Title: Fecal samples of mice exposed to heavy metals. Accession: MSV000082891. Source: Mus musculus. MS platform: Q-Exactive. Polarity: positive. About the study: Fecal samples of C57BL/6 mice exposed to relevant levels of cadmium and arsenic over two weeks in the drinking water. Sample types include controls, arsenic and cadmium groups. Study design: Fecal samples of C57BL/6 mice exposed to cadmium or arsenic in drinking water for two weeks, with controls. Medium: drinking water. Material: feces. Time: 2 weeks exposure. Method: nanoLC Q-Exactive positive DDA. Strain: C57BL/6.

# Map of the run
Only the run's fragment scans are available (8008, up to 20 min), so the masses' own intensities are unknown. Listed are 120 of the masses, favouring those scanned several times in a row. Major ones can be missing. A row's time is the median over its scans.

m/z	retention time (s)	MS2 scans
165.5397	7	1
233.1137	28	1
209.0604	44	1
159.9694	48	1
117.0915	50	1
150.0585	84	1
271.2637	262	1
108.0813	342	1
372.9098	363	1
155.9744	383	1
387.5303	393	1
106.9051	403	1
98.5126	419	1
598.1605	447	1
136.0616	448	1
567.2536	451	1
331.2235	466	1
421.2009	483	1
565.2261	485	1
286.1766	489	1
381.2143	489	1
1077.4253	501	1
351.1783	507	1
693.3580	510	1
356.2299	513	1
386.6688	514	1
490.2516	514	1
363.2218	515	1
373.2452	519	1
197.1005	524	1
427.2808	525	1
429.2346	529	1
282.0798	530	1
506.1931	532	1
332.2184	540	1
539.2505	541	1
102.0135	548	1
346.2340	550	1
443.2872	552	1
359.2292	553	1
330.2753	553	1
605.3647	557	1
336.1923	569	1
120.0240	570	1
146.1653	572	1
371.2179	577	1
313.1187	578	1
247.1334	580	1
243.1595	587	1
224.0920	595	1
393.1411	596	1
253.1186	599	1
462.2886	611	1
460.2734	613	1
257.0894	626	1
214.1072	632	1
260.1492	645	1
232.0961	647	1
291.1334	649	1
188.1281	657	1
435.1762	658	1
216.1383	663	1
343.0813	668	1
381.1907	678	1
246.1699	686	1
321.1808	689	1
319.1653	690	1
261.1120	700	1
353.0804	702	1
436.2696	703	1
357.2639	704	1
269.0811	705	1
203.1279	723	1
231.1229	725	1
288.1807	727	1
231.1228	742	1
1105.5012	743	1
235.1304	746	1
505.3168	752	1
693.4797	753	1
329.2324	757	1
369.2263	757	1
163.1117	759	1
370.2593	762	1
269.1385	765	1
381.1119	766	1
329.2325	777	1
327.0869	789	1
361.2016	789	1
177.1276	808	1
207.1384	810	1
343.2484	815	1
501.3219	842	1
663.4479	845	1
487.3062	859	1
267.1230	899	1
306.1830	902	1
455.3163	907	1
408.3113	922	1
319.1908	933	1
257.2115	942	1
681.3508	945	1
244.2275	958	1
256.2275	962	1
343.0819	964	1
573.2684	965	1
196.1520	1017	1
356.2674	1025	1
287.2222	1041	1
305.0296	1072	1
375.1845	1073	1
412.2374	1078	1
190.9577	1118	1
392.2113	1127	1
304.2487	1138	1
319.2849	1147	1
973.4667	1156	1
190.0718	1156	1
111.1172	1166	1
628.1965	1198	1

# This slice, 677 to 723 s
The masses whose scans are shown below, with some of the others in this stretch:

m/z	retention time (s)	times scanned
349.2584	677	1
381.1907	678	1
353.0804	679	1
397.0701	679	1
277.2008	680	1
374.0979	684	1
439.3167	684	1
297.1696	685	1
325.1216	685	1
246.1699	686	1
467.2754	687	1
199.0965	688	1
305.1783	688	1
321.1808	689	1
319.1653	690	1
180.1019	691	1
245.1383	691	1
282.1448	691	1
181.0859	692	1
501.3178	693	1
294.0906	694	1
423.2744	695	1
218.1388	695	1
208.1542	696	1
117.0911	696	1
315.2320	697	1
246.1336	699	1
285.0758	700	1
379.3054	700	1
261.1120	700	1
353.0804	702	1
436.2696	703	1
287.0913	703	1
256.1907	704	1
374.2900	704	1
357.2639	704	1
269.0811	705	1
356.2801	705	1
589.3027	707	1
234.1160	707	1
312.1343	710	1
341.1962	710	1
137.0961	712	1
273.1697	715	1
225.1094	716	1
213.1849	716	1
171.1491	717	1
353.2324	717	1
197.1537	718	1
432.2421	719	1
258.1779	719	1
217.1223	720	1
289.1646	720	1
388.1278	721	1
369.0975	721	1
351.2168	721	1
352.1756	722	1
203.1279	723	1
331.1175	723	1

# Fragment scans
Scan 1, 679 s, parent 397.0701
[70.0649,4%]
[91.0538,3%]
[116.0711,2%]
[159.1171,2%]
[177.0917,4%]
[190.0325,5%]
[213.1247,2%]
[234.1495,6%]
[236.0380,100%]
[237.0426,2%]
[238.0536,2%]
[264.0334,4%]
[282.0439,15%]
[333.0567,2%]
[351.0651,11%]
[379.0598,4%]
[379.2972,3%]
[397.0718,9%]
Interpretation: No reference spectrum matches. Tentative formulas, best first: C16H17N2O8S+ 0.88. If right, neutral C16H16N2O8S, [M+H]+. Under C16H17N2O8S+: fragment formulas: 379.0598 C16H15N2O7S+, 351.0651 C15H15N2O6S+, 282.0439 C12H12NO5S+, 264.0334 C12H10NO4S+, 236.0380 C11H10NO3S+, 190.0325 C10H8NOS+. Neutral losses: CH2O2 to 351.0651.

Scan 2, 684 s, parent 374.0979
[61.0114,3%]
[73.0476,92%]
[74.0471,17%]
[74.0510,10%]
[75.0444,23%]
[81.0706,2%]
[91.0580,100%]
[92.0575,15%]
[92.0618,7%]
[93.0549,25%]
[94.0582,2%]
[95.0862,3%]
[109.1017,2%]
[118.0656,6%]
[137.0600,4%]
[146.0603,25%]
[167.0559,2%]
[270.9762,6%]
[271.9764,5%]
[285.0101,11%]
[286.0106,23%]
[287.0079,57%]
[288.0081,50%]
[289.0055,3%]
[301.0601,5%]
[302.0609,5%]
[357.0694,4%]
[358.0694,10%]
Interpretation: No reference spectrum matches. No formula scored well. Fragments with one fitting formula: 118.0656 C8H8N+, 93.0549 C3H9O3+, 75.0444 C3H7O2+.

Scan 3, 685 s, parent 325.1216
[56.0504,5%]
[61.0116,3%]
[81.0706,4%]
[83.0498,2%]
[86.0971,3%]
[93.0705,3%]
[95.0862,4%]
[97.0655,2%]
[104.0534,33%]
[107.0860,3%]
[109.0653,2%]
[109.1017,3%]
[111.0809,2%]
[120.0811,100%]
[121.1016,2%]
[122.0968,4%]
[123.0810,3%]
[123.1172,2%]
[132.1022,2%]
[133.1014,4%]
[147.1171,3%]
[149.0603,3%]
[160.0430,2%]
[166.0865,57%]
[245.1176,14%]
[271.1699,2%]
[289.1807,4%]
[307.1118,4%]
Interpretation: Tentatively N-formylmethionylphenylalanine, CSCCC(NC=O)C(=O)NC(Cc1ccccc1)C(=O)O or a related isomer (C15H20N2O4S, [M+H]+). Likely class: Carboxylic acids and derivatives.
Candidates for C15H20N2O4S [M+H]+, with the chance of each:
N-formylmethionylphenylalanine, CSCCC(NC=O)C(=O)NC(Cc1ccccc1)C(=O)O, p=0.42
not listed, p=0.58
Peak assignments:
56.0504 C3H6N+
81.0706 C6H9+
104.0534 C4H10NS+
120.0811 C8H10N+
133.1014 C10H13+ (C5H8N2O4S lost)
166.0865 C9H12NO2+ (C6H9NO2S lost)
245.1176 C15H17O3+ (H4N2OS lost)
307.1118 C15H19N2O3S+ (H2O lost)

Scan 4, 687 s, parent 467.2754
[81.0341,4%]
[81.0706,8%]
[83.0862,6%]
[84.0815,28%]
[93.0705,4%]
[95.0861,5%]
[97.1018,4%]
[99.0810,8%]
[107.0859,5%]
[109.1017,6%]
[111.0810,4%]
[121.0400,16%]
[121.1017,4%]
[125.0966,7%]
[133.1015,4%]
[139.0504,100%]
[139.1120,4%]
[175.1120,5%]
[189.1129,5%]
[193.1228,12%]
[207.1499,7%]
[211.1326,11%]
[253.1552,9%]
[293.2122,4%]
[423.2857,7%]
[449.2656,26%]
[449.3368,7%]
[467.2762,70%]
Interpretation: Formula only (level 4): ion C24H39N2O7+; adduct uncertain.
Peak assignments:
81.0706 C6H9+
83.0862 C6H11+
84.0815 C5H10N+
93.0705 C7H9+
95.0861 C7H11+
97.1018 C7H13+
99.0810 C6H11O+
107.0859 C8H11+
109.1017 C8H13+
121.0400 C6H5N2O+
121.1017 C9H13+
125.0966 C8H13O+
139.0504 C6H7N2O2+
175.1120 C12H15O+
189.1129 C9H17O4+
193.1228 C12H17O2+
207.1499 C12H19N2O+
253.1552 C13H21N2O3+
293.2122 C18H29O3+ (C6H10N2O4 lost)
423.2857 C23H39N2O5+ (CO2 lost)
449.2656 C24H37N2O6+ (H2O lost)
467.2762 precursor

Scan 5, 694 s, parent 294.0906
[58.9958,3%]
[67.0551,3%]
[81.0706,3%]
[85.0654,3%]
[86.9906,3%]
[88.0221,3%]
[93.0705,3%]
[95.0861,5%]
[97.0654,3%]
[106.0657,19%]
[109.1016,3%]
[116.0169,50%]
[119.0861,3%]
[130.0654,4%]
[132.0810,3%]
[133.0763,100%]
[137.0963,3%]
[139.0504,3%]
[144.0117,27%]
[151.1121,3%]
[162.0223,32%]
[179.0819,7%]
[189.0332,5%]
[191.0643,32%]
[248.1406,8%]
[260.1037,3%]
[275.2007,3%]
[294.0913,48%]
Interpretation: Formula only (level 4): C13H15N3O3S, [M+H]+.
Peak assignments:
95.0861 C7H11+ (C6H5N3O3S lost)
106.0657 C7H8N+ (C6H8N2O3S lost)
116.0169 C4H6NOS+ (C9H10N2O2 lost)
133.0763 C8H9N2+ (C5H7NO3S lost)
144.0117 C5H6NO2S+ (C8H10N2O lost)
162.0223 C5H8NO3S+ (C8H8N2 lost)
179.0819 C9H11N2O2+ (C4H5NOS lost)
189.0332 C6H9N2O3S+ (C7H7N lost)
191.0643 C10H11N2S+ (C3H5NO3 lost)
294.0913 precursor

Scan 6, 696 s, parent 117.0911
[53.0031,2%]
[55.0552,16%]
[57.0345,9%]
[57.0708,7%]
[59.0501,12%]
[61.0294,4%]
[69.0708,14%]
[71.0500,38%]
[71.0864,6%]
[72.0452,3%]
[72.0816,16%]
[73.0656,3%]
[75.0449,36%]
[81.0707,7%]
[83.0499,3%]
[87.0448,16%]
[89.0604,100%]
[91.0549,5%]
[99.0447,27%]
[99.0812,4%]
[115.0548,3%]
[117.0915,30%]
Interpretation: Ion C6H13O2+, likely [M+H]+ of C6H12O2; structure open.
Candidates for C6H12O2 [M+H]+, with the chance of each:
hexanoate, CCCCCC(=O)O, p=0.13
2-Methylvaleric Acid, CCCC(C)C(=O)O, p=0.11
4-Methylvaleric acid, CC(C)CCC(=O)O, p=0.05
2-ethylbutyric acid, CCC(CC)C(=O)O, p=0.04
not listed, p=0.67
Peak assignments:
55.0552 C4H7+ (C2H6O2 lost)
57.0345 C3H5O+ (C3H8O lost)
57.0708 C4H9+ (C2H4O2 lost)
59.0501 C3H7O+ (C3H6O lost)
61.0294 C2H5O2+ (C4H8 lost)
69.0708 C5H9+ (CH4O2 lost)
71.0500 C4H7O+ (C2H6O lost)
71.0864 C5H11+ (CH2O2 lost)
75.0449 C3H7O2+ (C3H6 lost)
81.0707 C6H9+ (2 H2O lost)
87.0448 C4H7O2+ (C2H6 lost)
89.0604 C4H9O2+ (C2H4 lost)
99.0812 C6H11O+ (H2O lost)
117.0915 precursor

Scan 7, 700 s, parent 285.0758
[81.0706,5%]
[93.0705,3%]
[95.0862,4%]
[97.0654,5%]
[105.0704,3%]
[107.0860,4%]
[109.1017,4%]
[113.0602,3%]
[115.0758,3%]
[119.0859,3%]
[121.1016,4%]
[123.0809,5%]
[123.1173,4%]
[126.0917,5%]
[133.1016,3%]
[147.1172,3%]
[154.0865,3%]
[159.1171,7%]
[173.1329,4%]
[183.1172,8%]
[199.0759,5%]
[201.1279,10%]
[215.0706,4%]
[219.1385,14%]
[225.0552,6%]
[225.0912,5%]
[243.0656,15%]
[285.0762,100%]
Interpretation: Best ion formula, uncertain: C16H13O5+.

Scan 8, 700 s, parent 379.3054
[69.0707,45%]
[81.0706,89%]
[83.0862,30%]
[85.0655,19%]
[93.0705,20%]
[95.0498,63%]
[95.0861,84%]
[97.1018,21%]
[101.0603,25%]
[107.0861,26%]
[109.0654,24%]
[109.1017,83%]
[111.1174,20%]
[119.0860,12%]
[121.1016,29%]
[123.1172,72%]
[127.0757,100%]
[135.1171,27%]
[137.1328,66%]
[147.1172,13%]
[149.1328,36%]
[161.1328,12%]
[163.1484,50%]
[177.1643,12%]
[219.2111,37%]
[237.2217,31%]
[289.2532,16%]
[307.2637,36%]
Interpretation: Ion formula C20H43O6+; adduct and structure open. Another ion of the same compound would help confirm this.
Peak assignments:
69.0707 C5H9+
81.0706 C6H9+
83.0862 C6H11+
85.0655 C5H9O+
93.0705 C7H9+
95.0498 C6H7O+
95.0861 C7H11+
97.1018 C7H13+
101.0603 C5H9O2+
107.0861 C8H11+
109.0654 C7H9O+
109.1017 C8H13+
111.1174 C8H15+
119.0860 C9H11+
121.1016 C9H13+
123.1172 C9H15+
127.0757 C7H11O2+
135.1171 C10H15+
137.1328 C10H17+
147.1172 C11H15+
149.1328 C11H17+
161.1328 C12H17+
163.1484 C12H19+
177.1643 C13H21+
289.2532 C20H33O+
307.2637 C20H35O2+

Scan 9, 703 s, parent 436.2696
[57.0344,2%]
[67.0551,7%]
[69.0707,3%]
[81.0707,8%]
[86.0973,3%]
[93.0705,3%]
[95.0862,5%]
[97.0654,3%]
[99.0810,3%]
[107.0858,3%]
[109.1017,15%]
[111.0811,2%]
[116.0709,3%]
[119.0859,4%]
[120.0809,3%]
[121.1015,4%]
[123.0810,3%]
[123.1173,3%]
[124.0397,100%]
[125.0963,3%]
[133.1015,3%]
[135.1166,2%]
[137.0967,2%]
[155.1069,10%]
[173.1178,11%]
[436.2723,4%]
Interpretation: Best ion formula, uncertain: C24H38NO6+. Another ion of the same compound would help confirm this.
Peak assignments:
67.0551 C5H7+
81.0707 C6H9+
95.0862 C7H11+
109.1017 C8H13+
124.0397 C6H6NO2+
155.1069 C9H15O2+
173.1178 C9H17O3+
436.2723 precursor

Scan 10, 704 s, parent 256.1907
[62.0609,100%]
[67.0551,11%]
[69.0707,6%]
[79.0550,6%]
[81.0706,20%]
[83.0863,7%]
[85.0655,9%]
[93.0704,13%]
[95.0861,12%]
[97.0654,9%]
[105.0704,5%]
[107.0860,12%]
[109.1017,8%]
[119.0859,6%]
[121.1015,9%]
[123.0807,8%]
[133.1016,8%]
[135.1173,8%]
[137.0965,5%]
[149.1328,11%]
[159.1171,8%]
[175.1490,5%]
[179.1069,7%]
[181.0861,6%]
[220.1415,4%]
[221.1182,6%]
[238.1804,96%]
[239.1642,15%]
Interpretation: Ion formula C14H26NO3+; adduct and structure open.
Peak assignments:
62.0609 C2H8NO+ (C12H18O2 lost)
67.0551 C5H7+ (C9H19NO3 lost)
69.0707 C5H9+ (C9H17NO3 lost)
79.0550 C6H7+ (C8H19NO3 lost)
81.0706 C6H9+ (C8H17NO3 lost)
83.0863 C6H11+ (C8H15NO3 lost)
85.0655 C5H9O+ (C9H17NO2 lost)
93.0704 C7H9+ (C7H17NO3 lost)
95.0861 C7H11+ (C7H15NO3 lost)
97.0654 C6H9O+ (C8H17NO2 lost)
105.0704 C8H9+
107.0860 C8H11+ (C6H15NO3 lost)
109.1017 C8H13+ (C6H13NO3 lost)
119.0859 C9H11+
121.1015 C9H13+ (C5H13NO3 lost)
123.0807 C8H11O+ (C6H15NO2 lost)
133.1016 C10H13+
135.1173 C10H15+ (C4H11NO3 lost)
137.0965 C9H13O+ (C5H13NO2 lost)
149.1328 C11H17+ (C3H9NO3 lost)
159.1171 C12H15+
175.1490 C13H19+
179.1069 C11H15O2+
238.1804 C14H24NO2+ (H2O lost)
239.1642 C14H23O3+ (NH3 lost)

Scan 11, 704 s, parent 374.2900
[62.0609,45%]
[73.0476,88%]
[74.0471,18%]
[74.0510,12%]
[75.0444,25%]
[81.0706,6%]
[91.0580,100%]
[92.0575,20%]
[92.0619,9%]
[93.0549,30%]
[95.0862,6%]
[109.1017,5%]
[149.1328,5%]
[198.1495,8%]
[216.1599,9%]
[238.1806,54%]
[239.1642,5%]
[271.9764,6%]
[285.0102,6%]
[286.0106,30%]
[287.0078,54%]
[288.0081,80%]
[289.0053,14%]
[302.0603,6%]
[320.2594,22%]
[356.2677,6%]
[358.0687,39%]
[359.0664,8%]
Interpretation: Ion formula C20H40NO5+; adduct and structure open. A better scan would help confirm this. Much of the strong signal is not assigned to this ion.

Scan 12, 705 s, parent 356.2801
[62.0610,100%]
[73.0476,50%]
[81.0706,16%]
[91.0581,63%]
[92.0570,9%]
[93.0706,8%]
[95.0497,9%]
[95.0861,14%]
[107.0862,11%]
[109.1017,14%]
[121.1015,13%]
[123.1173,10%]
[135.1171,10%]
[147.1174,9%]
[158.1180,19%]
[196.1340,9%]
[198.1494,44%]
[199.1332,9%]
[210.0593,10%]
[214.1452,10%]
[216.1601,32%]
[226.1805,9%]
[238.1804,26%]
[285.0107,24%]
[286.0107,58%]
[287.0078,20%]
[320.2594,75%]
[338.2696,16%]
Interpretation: Ion formula C20H38NO4+; adduct and structure open.
Peak assignments:
62.0610 C2H8NO+
81.0706 C6H9+
93.0706 C7H9+
95.0497 C6H7O+
95.0861 C7H11+
107.0862 C8H11+
109.1017 C8H13+
121.1015 C9H13+
123.1173 C9H15+
135.1171 C10H15+
147.1174 C11H15+
158.1180 C8H16NO2+ (C12H22O2 lost)
196.1340 C11H18NO2+ (C9H20O2 lost)
198.1494 C11H20NO2+ (C9H18O2 lost)
199.1332 C11H19O3+ (C9H19NO lost)
214.1452 C11H20NO3+ (C9H18O lost)
216.1601 C11H22NO3+ (C9H16O lost)
226.1805 C13H24NO2+ (C7H14O2 lost)
238.1804 C14H24NO2+ (C6H14O2 lost)
320.2594 C20H34NO2+ (2 H2O lost)
338.2696 C20H36NO3+ (H2O lost)

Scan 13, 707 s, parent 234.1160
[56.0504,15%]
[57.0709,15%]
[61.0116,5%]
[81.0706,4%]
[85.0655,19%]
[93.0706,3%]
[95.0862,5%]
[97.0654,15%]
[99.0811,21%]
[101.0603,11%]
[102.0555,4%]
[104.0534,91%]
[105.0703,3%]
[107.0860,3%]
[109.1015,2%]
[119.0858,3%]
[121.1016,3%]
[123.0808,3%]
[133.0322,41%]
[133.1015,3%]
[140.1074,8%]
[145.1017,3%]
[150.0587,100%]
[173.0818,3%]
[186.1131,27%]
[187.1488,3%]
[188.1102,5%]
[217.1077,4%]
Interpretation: Ion C10H20NO3S+, likely [M+H]+ of C10H19NO3S; structure open. Likely class: Carboxylic acids and derivatives.
Peak assignments:
56.0504 C3H6N+ (C7H14O3S lost)
57.0709 C4H9+ (C6H11NO3S lost)
61.0116 C2H5S+ (C8H15NO3 lost)
85.0655 C5H9O+ (C5H11NO2S lost)
95.0862 C7H11+ (C3H9NO3S lost)
97.0654 C6H9O+ (C4H11NO2S lost)
99.0811 C6H11O+ (C4H9NO2S lost)
101.0603 C5H9O2+ (C5H11NOS lost)
104.0534 C4H10NS+ (C6H10O3 lost)
133.0322 C5H9O2S+ (C5H11NO lost)
140.1074 C8H14NO+ (C2H6O2S lost)
150.0587 C5H12NO2S+ (C5H8O lost)
186.1131 C9H16NO3+ (CH4S lost)
188.1102 C9H18NOS+ (CH2O2 lost)

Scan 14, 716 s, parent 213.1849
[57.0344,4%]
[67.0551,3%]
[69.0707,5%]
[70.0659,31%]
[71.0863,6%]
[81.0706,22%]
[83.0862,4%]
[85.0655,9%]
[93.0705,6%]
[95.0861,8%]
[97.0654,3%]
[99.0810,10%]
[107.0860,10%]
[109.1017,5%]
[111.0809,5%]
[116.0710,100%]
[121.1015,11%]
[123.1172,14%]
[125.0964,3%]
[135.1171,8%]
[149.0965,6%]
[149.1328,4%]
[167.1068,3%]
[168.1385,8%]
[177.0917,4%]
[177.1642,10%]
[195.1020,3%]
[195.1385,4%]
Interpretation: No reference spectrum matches. No formula scored well. Fragments with one fitting formula: 123.1172 C9H15+, 111.0809 C7H11O+, 99.0810 C6H11O+, 95.0861 C7H11+, 85.0655 C5H9O+, 81.0706 C6H9+, 71.0863 C5H11+.

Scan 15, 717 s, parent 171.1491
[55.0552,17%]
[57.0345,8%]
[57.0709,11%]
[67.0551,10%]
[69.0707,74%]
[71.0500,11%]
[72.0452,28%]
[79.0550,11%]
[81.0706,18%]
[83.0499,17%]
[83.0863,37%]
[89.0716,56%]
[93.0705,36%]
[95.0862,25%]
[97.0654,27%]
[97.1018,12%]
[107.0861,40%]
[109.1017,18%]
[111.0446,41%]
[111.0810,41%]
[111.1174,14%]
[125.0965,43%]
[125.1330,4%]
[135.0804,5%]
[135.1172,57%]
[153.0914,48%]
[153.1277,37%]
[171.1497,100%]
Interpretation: Ion C9H19N2O+, likely [M+H]+ of C9H18N2O; structure open. A better scan would help confirm this.
Candidates for C9H18N2O [M+H]+, with the chance of each:
3-Cyclohexyl-1,1-dimethylurea, CN(C)C(=O)NC1CCCCC1, p=0.20
not listed, p=0.80
Peak assignments:
55.0552 C4H7+ (C5H12N2O lost)
57.0345 C3H5O+ (C6H14N2 lost)
57.0709 C4H9+ (C5H10N2O lost)
67.0551 C5H7+ (C4H12N2O lost)
69.0707 C5H9+ (C4H10N2O lost)
71.0500 C4H7O+ (C5H12N2 lost)
72.0452 C3H6NO+ (C6H13N lost)
79.0550 C6H7+
81.0706 C6H9+ (C3H10N2O lost)
83.0499 C5H7O+ (C4H12N2 lost)
83.0863 C6H11+ (C3H8N2O lost)
89.0716 C3H9N2O+ (C6H10 lost)
93.0705 C7H9+
95.0862 C7H11+ (C2H8N2O lost)
97.0654 C6H9O+ (C3H10N2 lost)
97.1018 C7H13+ (C2H6N2O lost)
107.0861 C8H11+
109.1017 C8H13+ (CH6N2O lost)
111.0810 C7H11O+ (C2H8N2 lost)
111.1174 C8H15+ (CH4N2O lost)
125.0965 C8H13O+ (CH6N2 lost)
171.1497 precursor

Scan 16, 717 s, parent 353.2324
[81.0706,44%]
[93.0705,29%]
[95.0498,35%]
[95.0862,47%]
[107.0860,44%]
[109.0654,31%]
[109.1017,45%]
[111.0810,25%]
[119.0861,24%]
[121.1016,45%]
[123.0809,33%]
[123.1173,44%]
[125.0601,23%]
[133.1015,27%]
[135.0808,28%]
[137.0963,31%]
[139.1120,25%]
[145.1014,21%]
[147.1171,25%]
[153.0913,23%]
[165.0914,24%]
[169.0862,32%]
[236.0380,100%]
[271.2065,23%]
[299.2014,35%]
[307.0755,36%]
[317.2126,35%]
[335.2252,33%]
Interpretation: Ion C20H33O5+, likely [M+H]+ of C20H32O5; structure open.
Peak assignments:
81.0706 C6H9+
93.0705 C7H9+
95.0498 C6H7O+
95.0862 C7H11+
107.0860 C8H11+
109.0654 C7H9O+
109.1017 C8H13+
111.0810 C7H11O+
119.0861 C9H11+
121.1016 C9H13+
123.0809 C8H11O+
123.1173 C9H15+
125.0601 C7H9O2+
133.1015 C10H13+
135.0808 C9H11O+
137.0963 C9H13O+
139.1120 C9H15O+
145.1014 C11H13+
147.1171 C11H15+
153.0913 C9H13O2+
165.0914 C10H13O2+ (C10H20O3 lost)
169.0862 C9H13O3+ (C11H20O2 lost)
271.2065 C19H27O+
299.2014 C20H27O2+ (3 H2O lost)
317.2126 C20H29O3+ (2 H2O lost)

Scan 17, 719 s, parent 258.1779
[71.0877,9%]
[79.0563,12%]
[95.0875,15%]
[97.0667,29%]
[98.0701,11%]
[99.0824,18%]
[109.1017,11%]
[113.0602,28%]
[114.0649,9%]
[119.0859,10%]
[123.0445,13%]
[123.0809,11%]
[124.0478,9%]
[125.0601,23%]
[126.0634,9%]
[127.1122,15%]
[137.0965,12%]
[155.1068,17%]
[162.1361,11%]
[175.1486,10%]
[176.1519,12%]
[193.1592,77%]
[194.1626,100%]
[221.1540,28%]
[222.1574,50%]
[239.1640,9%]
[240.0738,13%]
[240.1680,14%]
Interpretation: Best ion formula, uncertain: C14H25O4+. What was isolated is the M+1 isotope of that ion.

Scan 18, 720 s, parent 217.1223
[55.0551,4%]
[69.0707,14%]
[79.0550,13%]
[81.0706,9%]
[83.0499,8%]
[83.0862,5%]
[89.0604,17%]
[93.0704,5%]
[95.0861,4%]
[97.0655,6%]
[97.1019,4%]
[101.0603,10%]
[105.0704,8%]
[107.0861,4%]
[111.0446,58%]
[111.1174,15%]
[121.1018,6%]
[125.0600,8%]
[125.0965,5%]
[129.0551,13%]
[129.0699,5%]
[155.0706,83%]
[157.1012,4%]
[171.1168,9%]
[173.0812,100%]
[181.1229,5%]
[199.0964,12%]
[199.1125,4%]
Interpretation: Ion formula C14H17O2+; adduct and structure open. Much of the strong signal is not assigned to this ion.

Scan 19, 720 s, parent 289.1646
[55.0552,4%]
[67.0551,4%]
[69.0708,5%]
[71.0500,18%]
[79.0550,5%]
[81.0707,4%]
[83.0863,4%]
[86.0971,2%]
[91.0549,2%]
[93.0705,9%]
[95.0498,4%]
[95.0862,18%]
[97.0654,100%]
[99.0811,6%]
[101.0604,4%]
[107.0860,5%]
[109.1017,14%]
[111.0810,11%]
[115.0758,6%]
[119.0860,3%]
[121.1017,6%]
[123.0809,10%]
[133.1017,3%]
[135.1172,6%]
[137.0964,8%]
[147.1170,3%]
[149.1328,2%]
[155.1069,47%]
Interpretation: Best ion formula, uncertain: C14H25O6+.
Peak assignments:
55.0552 C4H7+
69.0708 C5H9+
71.0500 C4H7O+
79.0550 C6H7+
93.0705 C7H9+ (C7H16O6 lost)
95.0498 C6H7O+ (C8H18O5 lost)
95.0862 C7H11+ (C7H14O6 lost)
97.0654 C6H9O+ (C8H16O5 lost)
99.0811 C6H11O+ (C8H14O5 lost)
107.0860 C8H11+ (C6H14O6 lost)
109.1017 C8H13+ (C6H12O6 lost)
111.0810 C7H11O+ (C7H14O5 lost)
115.0758 C6H11O2+ (C8H14O4 lost)
121.1017 C9H13+ (C5H12O6 lost)
123.0809 C8H11O+ (C6H14O5 lost)
135.1172 C10H15+ (C4H10O6 lost)
137.0964 C9H13O+ (C5H12O5 lost)
155.1069 C9H15O2+ (C5H10O4 lost)

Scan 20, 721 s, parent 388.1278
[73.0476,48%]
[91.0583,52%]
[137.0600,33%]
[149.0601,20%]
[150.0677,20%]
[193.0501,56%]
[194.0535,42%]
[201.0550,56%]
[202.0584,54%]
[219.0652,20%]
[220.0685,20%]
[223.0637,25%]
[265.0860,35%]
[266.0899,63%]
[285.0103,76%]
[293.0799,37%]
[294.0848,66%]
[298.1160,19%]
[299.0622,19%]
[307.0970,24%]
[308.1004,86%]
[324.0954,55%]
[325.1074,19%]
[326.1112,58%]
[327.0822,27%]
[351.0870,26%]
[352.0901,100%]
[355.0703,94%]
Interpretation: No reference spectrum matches. No formula scored well.

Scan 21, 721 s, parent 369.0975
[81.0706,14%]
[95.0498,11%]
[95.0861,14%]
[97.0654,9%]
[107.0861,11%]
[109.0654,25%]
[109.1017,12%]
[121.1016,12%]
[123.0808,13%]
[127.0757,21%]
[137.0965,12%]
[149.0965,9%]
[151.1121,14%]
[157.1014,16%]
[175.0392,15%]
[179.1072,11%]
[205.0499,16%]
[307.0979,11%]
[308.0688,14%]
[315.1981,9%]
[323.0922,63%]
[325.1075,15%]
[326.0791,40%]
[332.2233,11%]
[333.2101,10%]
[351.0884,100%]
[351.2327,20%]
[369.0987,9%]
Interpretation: Ion formula C20H17O7+; adduct and structure open.
Peak assignments:
81.0706 C6H9+
95.0498 C6H7O+
97.0654 C6H9O+
107.0861 C8H11+
109.0654 C7H9O+
123.0808 C8H11O+
157.1014 C12H13+
175.0392 C10H7O3+ (C10H10O4 lost)
205.0499 C11H9O4+ (C9H8O3 lost)
307.0979 C19H15O4+ (CH2O3 lost)
308.0688 C18H12O5+•
323.0922 C19H15O5+ (CH2O2 lost)
325.1075 C19H17O5+ (CO2 lost)
326.0791 C18H14O6+•
351.0884 C20H15O6+ (H2O lost)
369.0987 precursor

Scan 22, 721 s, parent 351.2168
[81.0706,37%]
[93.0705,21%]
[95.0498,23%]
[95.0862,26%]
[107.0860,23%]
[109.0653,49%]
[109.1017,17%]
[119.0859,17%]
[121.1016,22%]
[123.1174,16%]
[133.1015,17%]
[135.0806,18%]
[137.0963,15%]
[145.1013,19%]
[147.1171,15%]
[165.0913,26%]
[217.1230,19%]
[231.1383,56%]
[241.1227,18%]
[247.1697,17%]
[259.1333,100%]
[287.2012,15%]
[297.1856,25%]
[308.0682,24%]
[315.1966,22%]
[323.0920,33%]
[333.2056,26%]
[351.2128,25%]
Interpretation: Ion C20H31O5+, likely [M+H]+ of C20H30O5; structure open.
Peak assignments:
81.0706 C6H9+
93.0705 C7H9+
95.0498 C6H7O+
95.0862 C7H11+
107.0860 C8H11+
109.0653 C7H9O+
109.1017 C8H13+
119.0859 C9H11+
121.1016 C9H13+
123.1174 C9H15+
133.1015 C10H13+
135.0806 C9H11O+
137.0963 C9H13O+
145.1013 C11H13+
147.1171 C11H15+
165.0913 C10H13O2+ (C10H18O3 lost)
217.1230 C14H17O2+ (C6H14O3 lost)
231.1383 C15H19O2+ (C5H12O3 lost)
247.1697 C16H23O2+ (C4H8O3 lost)
287.2012 C19H27O2+ (CH2O2 + H2O lost)
297.1856 C20H25O2+ (3 H2O lost)
315.1966 C20H27O3+ (2 H2O lost)

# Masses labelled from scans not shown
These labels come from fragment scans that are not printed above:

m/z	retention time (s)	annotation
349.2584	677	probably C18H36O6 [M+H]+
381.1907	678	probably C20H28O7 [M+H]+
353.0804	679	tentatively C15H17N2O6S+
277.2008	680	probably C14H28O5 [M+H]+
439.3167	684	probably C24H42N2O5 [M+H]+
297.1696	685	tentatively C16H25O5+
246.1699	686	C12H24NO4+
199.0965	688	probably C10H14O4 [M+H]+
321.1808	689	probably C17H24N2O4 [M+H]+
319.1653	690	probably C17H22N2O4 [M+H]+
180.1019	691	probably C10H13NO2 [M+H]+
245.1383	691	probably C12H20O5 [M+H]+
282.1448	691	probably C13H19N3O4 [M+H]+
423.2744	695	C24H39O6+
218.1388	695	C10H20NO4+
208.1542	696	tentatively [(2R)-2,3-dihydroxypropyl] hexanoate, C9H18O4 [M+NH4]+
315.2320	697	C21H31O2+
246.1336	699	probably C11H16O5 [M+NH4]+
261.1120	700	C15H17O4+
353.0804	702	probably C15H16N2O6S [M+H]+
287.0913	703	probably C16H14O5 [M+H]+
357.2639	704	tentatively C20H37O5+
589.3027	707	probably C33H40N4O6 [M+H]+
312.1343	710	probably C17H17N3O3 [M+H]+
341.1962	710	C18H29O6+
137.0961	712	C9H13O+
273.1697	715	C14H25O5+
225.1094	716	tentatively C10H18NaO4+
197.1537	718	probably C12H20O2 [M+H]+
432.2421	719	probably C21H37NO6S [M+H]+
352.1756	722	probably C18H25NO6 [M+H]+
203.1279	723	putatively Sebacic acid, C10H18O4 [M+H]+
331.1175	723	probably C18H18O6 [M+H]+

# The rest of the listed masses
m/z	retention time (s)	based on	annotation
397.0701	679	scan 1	unlabelled
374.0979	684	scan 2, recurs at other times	unlabelled (perhaps background, or a peak's tail)
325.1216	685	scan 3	tentatively N-formylmethionylphenylalanine or an isomer, C15H20N2O4S [M+H]+
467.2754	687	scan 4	C24H39N2O7+
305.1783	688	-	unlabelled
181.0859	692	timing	probably [M+H-H2O]+ of the molecule that gives 199.0965 (C10H14O4)
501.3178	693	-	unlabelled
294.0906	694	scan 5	probably C13H15N3O3S [M+H]+
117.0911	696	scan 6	probably C6H12O2 [M+H]+
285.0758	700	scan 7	tentatively C16H13O5+
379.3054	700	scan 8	probably C20H43O6+
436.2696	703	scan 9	tentatively C24H38NO6+
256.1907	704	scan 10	C14H26NO3+
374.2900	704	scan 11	probably C20H40NO5+ (the spectrum may be mixed)
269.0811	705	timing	probably [M+H-H2O]+ of the molecule that gives 287.0913 (C16H14O5)
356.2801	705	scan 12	C20H38NO4+
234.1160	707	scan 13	probably C10H19NO3S [M+H]+
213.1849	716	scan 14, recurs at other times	unlabelled (perhaps background, or a peak's tail)
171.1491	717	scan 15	probably C9H18N2O [M+H]+
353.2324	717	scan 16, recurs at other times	probably C20H32O5 [M+H]+ (perhaps background, or a peak's tail)
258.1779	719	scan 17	perhaps an isotope peak of C14H25O4+
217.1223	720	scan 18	probably C14H17O2+ (the spectrum may be mixed)
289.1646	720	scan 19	tentatively C14H25O6+
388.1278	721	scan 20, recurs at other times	unlabelled (perhaps background, or a peak's tail)
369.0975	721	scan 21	C20H17O7+
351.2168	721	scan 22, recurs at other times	probably C20H30O5 [M+H]+ (perhaps background, or a peak's tail)

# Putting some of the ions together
- At 688 s, 2 masses probably come from one molecule, C10H14O4: 199.0965 [M+H]+ and 181.0859 [M+H-H2O]+.
- At 703 s, 2 masses probably come from one molecule, C16H14O5: 287.0913 [M+H]+ and 269.0811 [M+H-H2O]+.